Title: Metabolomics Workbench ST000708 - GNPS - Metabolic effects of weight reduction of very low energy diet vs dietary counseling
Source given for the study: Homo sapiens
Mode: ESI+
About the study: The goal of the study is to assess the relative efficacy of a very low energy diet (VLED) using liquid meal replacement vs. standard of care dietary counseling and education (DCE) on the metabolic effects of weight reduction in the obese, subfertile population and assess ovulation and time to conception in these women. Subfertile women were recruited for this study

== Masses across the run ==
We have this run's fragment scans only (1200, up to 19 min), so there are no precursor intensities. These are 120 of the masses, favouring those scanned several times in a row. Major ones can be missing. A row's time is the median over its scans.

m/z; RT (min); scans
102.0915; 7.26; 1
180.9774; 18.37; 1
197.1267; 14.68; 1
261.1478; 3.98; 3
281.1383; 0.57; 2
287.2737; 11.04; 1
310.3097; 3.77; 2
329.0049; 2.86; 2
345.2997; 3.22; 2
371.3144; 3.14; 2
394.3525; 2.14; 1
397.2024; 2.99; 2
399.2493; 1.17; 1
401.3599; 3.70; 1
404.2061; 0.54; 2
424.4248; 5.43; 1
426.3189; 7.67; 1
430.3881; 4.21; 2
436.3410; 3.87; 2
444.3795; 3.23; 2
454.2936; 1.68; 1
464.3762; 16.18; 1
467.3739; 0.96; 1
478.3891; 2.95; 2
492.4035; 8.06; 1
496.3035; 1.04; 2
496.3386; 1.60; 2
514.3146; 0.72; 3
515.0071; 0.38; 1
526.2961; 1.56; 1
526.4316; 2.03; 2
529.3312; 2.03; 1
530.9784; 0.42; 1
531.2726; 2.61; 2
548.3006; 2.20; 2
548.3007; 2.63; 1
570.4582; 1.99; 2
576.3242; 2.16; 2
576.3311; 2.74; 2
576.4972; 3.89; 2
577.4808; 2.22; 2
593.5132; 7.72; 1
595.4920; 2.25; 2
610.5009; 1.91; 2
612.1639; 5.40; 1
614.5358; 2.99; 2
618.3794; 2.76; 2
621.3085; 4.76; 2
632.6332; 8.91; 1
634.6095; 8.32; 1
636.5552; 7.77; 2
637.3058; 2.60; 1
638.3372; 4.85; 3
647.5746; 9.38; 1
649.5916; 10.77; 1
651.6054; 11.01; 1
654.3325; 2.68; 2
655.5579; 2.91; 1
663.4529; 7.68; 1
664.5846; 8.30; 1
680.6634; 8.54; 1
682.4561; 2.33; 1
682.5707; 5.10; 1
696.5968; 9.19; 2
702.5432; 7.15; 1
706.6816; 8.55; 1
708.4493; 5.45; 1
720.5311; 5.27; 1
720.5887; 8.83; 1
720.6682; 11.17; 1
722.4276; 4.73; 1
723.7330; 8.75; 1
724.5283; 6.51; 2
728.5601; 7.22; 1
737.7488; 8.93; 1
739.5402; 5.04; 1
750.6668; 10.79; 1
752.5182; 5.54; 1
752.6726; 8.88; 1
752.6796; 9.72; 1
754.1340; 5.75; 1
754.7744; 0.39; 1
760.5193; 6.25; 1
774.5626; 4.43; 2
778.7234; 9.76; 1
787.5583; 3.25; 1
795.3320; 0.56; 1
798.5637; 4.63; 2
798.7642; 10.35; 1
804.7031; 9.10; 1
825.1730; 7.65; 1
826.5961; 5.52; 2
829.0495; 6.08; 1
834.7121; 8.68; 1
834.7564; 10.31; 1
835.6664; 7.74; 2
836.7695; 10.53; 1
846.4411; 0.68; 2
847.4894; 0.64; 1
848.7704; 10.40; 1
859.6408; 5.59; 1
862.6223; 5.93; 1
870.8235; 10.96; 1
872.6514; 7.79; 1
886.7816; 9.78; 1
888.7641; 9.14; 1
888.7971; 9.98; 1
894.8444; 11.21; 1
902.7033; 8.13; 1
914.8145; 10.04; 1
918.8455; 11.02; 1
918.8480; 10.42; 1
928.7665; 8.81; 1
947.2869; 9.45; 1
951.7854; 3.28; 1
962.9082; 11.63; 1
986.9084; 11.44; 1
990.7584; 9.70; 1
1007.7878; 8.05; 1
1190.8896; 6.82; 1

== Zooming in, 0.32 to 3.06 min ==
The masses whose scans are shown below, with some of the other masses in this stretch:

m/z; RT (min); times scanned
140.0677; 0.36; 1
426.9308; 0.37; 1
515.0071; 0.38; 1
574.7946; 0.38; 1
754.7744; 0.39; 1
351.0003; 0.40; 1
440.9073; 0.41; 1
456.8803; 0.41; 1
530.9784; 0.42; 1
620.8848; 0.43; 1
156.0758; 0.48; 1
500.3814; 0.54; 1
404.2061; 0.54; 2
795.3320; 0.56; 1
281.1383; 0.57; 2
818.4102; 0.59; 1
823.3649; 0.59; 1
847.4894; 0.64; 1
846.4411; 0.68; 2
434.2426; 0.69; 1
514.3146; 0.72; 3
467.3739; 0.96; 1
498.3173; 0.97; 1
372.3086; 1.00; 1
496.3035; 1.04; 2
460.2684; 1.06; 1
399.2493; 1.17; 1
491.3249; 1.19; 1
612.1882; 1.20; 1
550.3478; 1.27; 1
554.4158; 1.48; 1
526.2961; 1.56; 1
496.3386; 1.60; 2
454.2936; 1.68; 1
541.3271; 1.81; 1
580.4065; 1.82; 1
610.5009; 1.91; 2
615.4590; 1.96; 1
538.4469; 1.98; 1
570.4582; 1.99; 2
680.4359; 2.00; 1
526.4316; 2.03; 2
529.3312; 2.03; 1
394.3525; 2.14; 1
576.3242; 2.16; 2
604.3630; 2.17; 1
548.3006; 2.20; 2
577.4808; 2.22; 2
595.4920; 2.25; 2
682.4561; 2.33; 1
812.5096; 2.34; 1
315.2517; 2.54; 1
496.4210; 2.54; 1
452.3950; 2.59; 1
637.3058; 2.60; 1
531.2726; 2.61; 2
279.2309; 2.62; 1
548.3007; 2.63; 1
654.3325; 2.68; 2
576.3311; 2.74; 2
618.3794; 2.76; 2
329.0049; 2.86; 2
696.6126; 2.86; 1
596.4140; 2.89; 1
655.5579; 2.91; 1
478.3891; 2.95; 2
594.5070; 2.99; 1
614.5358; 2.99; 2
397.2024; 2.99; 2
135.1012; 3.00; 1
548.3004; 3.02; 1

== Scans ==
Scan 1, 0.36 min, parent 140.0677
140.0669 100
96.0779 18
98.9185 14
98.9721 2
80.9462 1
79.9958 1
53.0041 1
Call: Likely formula C5H11NO2 ([M+Na]+, ion C5H11NNaO2+). This ion alone may not settle the call.
Peak assignments: 96.0779 C4H11NNa+ (CO2 lost); 140.0669 precursor

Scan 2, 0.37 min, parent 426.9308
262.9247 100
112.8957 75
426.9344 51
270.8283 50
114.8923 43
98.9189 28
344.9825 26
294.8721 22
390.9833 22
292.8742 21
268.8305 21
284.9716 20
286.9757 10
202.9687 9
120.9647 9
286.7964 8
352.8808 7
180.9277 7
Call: Reads as inorganic or metal-containing ion.

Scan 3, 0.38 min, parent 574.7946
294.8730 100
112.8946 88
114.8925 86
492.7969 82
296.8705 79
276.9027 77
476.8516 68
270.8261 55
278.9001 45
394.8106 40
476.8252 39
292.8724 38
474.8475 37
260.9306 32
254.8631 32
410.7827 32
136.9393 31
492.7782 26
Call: Reads as inorganic or metal-containing ion.

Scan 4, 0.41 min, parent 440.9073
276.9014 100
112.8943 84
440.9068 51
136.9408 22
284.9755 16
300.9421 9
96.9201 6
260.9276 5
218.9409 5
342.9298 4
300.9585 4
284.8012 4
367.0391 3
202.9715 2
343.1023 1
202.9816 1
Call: Reads as inorganic or metal-containing ion.

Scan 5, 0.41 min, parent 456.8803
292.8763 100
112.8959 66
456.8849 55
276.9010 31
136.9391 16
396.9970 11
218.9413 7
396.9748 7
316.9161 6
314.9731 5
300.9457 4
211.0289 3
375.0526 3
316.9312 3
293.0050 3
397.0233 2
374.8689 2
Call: Reads as inorganic or metal-containing ion.

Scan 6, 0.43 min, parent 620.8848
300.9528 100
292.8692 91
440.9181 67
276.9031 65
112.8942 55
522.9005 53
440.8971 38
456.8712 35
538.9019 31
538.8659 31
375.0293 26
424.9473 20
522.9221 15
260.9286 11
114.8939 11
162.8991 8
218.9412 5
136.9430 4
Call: Reads as inorganic or metal-containing ion.

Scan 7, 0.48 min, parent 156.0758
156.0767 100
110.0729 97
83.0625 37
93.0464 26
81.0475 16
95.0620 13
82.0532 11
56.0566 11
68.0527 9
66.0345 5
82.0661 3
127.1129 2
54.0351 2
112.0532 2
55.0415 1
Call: Ion formula C6H10N3O2+; adduct and structure open. May be an in-source fragment.

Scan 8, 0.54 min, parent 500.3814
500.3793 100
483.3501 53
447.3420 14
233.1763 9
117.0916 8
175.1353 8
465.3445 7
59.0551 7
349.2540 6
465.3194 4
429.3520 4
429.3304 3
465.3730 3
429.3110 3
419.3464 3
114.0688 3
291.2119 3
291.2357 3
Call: [M+NH4]+ of C24H50O9; a weak lead is PPG (8), CC(O)COC(C)COC(C)COC(C)COC(C)COC(C)COC(C)COC(C)CO or something close to it. Class: Organooxygen compounds.
Possible structures for C24H50O9 [M+NH4]+ (probability): PPG (8), CC(O)COC(C)COC(C)COC(C)COC(C)COC(C)COC(C)COC(C)CO: 0.28; other: 0.72
Peak assignments: 117.0916 C6H13O2+; 175.1353 C12H17N+•; 233.1763 C12H25O4+; 465.3445 C24H49O8+ (H2O + NH3 lost); 483.3501 C24H51O9+ (NH3 lost); 500.3793 precursor

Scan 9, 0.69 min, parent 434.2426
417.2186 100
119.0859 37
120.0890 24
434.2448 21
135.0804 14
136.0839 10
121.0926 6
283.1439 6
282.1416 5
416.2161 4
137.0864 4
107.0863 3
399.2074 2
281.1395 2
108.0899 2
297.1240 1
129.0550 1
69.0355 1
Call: Ranked ion formulas (unconfirmed): C26H32N3O3+ 0.86. Top candidate: [M+H]+ of C26H31N3O3. If C26H32N3O3+: assigned ions: 417.2186 C26H29N2O3+, 283.1439 C17H19N2O2+, 135.0804 C9H11O+, 119.0859 C9H11+. Neutral losses: NH3 to 417.2186.

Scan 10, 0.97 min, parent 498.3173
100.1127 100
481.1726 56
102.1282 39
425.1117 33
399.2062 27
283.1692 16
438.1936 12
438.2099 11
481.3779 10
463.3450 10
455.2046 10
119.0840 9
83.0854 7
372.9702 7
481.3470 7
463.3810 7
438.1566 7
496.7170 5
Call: Small ions: 102.1282 C6H16N+, 100.1127 C6H14N+, 83.0854 C6H11+.

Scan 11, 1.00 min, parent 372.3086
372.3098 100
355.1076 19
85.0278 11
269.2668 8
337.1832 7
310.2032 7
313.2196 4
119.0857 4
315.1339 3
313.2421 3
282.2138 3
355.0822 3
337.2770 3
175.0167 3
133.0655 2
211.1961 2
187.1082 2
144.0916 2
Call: Ion formula C21H42NO4+; adduct and structure open. A better scan would help confirm this.

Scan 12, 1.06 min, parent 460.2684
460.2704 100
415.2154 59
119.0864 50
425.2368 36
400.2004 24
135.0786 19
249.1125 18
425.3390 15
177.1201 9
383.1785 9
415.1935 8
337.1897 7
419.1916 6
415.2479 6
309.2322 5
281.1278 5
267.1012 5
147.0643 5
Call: Neutral losses: CH3NO to 415.2479. Small ions: 119.0864 C9H11+.

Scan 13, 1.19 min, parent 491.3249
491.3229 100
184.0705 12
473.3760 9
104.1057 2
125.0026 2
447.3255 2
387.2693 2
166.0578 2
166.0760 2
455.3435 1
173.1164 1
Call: Ion formula probably C24H48N2O6P+.

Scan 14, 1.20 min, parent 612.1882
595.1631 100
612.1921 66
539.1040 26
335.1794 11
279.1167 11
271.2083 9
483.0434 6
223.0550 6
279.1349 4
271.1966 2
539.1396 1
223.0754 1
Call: Ranked ion formulas (unconfirmed): C28H33ClF2N3O8+ 0.20. Neutral losses: NH3 to 595.1631.

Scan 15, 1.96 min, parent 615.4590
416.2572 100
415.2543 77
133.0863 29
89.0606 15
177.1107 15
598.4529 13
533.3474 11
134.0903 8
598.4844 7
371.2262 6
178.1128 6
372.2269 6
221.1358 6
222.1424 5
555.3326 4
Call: Ion formula C36H64NaO6+; adduct and structure open. This ion alone may not settle the call.

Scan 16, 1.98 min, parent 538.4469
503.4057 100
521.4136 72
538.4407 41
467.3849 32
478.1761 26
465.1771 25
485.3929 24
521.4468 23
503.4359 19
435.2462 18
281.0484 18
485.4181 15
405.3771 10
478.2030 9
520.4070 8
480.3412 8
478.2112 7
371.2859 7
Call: Ion formula probably C32H60NO5+.

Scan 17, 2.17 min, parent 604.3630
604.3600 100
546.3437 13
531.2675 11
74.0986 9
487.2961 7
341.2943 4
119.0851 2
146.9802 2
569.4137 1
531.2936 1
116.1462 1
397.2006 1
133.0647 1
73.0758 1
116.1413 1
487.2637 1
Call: Small ions: 119.0851 C9H11+, 73.0758 C3H9N2+.

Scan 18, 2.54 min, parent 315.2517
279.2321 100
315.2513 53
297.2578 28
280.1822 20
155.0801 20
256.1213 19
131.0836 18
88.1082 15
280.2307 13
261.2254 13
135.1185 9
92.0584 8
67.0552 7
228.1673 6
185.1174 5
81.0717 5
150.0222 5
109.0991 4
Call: Ion formula probably C18H35O4+. This ion alone may not settle the call.

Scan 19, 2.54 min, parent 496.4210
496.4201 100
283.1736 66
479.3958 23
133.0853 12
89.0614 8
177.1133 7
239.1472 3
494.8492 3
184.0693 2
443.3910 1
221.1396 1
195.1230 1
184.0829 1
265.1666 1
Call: Likely formula C26H54O7 ([M+NH4]+, ion C26H58NO7+). Class: Organooxygen compounds.
Peak assignments: 283.1736 C12H27O7+; 479.3958 C26H55O7+ (NH3 lost); 496.4201 precursor

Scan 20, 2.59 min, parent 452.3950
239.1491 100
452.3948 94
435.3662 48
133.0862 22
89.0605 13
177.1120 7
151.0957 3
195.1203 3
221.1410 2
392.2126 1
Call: Likely formula C24H50O6 ([M+NH4]+, ion C24H54NO6+). Class: Organooxygen compounds.
Possible structures for C24H50O6 [M+NH4]+ (probability): CCCCCCCCCCCCCCOCCOCCOCCOCCOCCO: 0.43; CCCCCCCCCCCCC(C)OCCOCCOCCOCCOCCO (in silico): 0.05; other: 0.52
Peak assignments: 239.1491 C10H23O6+; 435.3662 C24H51O6+ (NH3 lost); 452.3948 precursor

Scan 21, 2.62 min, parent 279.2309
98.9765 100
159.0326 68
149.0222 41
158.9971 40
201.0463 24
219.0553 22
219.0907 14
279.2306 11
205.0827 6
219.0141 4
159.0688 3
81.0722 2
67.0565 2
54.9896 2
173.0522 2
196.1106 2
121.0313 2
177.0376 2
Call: Ion formula probably C18H31O2+. The call may need more than this one scan. Some main peaks are unassigned, so the spectrum may be mixed.

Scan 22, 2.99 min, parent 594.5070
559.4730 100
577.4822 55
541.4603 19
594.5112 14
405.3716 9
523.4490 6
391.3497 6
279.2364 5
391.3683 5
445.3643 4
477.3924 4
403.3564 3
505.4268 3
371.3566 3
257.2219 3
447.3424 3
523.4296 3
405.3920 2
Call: Likely formula C36H64O5 ([M+NH4]+, ion C36H68NO5+).
Peak assignments: 405.3716 C27H49O2+; 523.4490 C36H59O2+; 541.4603 C36H61O3+ (2 H2O + NH3 lost); 559.4730 C36H63O4+ (H2O + NH3 lost); 577.4822 C36H65O5+ (NH3 lost); 594.5112 precursor

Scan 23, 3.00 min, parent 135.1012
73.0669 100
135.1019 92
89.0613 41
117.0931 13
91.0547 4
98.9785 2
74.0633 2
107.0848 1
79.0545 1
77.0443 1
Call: Ion formula probably C6H15O3+. The call may need more than this one scan. Some main peaks are unassigned, so the spectrum may be mixed.

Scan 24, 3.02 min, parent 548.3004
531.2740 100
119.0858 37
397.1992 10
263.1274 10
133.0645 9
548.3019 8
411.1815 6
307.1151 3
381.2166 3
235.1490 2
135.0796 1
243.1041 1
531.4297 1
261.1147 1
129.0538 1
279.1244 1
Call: Likely formula C33H38O6 ([M+NH4]+, ion C33H42NO6+).
Peak assignments: 119.0858 C9H11+; 133.0645 C9H9O+; 263.1274 C15H19O4+; 397.1992 C24H29O5+; 411.1815 C24H27O6+; 531.2740 C33H39O6+ (NH3 lost); 548.3019 precursor

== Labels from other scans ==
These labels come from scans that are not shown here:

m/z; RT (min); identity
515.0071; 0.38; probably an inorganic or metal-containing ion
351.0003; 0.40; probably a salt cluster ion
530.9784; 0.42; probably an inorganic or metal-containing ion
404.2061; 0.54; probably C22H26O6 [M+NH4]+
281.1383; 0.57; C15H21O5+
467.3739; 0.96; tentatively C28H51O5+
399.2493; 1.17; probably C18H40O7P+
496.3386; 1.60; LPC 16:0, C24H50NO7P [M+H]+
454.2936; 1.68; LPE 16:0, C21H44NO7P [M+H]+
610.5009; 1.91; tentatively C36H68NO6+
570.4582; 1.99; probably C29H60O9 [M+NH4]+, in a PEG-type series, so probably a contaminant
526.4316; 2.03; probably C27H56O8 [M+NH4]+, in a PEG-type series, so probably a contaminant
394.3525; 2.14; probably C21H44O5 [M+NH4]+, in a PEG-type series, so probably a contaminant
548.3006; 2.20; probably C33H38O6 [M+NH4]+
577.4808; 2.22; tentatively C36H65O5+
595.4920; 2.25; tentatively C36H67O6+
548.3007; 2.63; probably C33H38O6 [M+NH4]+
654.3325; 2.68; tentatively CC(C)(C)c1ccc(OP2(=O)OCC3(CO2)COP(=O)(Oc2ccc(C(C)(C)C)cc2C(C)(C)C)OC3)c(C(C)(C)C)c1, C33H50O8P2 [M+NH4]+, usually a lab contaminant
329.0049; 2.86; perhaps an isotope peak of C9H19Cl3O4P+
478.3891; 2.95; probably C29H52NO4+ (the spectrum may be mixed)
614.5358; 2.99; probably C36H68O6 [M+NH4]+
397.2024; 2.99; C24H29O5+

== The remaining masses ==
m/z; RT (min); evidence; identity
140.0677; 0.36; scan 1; probably C5H11NO2 [M+Na]+
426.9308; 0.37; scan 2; probably an inorganic or metal-containing ion
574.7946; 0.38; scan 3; probably an inorganic or metal-containing ion
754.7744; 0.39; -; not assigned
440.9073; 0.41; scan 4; probably an inorganic or metal-containing ion
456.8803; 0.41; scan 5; probably an inorganic or metal-containing ion
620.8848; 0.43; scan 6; probably an inorganic or metal-containing ion
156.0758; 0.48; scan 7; probably C6H10N3O2+
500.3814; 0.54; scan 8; tentatively PPG (8) or an isomer, C24H50O9 [M+NH4]+, usually a lab contaminant
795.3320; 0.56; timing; probably [2M+Na]+ of the molecule that gives 404.2061 (C22H26O6)
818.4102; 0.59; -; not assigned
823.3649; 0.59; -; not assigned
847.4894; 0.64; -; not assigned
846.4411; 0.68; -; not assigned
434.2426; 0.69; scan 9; not assigned
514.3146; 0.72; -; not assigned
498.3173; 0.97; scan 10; not assigned
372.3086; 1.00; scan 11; probably C21H42NO4+
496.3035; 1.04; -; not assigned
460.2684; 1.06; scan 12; not assigned
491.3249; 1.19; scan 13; tentatively C24H48N2O6P+
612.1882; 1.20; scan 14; not assigned
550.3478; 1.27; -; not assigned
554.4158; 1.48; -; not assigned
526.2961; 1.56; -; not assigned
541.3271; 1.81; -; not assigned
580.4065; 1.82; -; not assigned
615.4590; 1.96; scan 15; probably C36H64NaO6+
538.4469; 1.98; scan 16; tentatively C32H60NO5+
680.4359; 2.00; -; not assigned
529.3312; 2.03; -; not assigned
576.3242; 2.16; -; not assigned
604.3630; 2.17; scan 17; not assigned
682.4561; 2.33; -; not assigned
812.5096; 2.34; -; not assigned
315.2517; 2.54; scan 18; tentatively C18H35O4+
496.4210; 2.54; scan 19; probably C26H54O7 [M+NH4]+, in a PEG-type series, so probably a contaminant
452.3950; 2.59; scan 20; probably C24H50O6 [M+NH4]+, in a PEG-type series, so probably a contaminant
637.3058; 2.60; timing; probably [M+H]+ of the molecule that gives 654.3325 (C33H50O8P2), usually a lab contaminant
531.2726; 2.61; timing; probably [M+H]+ of the molecule that gives 548.3007 (C33H38O6)
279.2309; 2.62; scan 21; tentatively C18H31O2+ (the spectrum may be mixed)
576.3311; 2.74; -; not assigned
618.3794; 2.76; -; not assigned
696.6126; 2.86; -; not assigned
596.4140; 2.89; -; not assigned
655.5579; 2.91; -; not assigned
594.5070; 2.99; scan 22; probably C36H64O5 [M+NH4]+
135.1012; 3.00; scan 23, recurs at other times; tentatively C6H15O3+ (the spectrum may be mixed) (perhaps background, or a peak's tail)
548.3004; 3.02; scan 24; probably C33H38O6 [M+NH4]+

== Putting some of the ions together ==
- At 0.54 min, 2 masses probably come from one molecule, C22H26O6: 404.2061 [M+NH4]+ and 795.3320 [2M+Na]+.
- At 2.63 min, 2 masses probably come from one molecule, C33H38O6: 548.3007 [M+NH4]+ and 531.2726 [M+H]+.
- At 2.68 min, 2 masses probably come from one molecule, tentatively CC(C)(C)c1ccc(OP2(=O)OCC3(CO2)COP(=O)(Oc2ccc(C(C)(C)C)cc2C(C)(C)C)OC3)c(C(C)(C)C)c1 (C33H50O8P2), usually a lab contaminant: 654.3325 [M+NH4]+ and 637.3058 [M+H]+.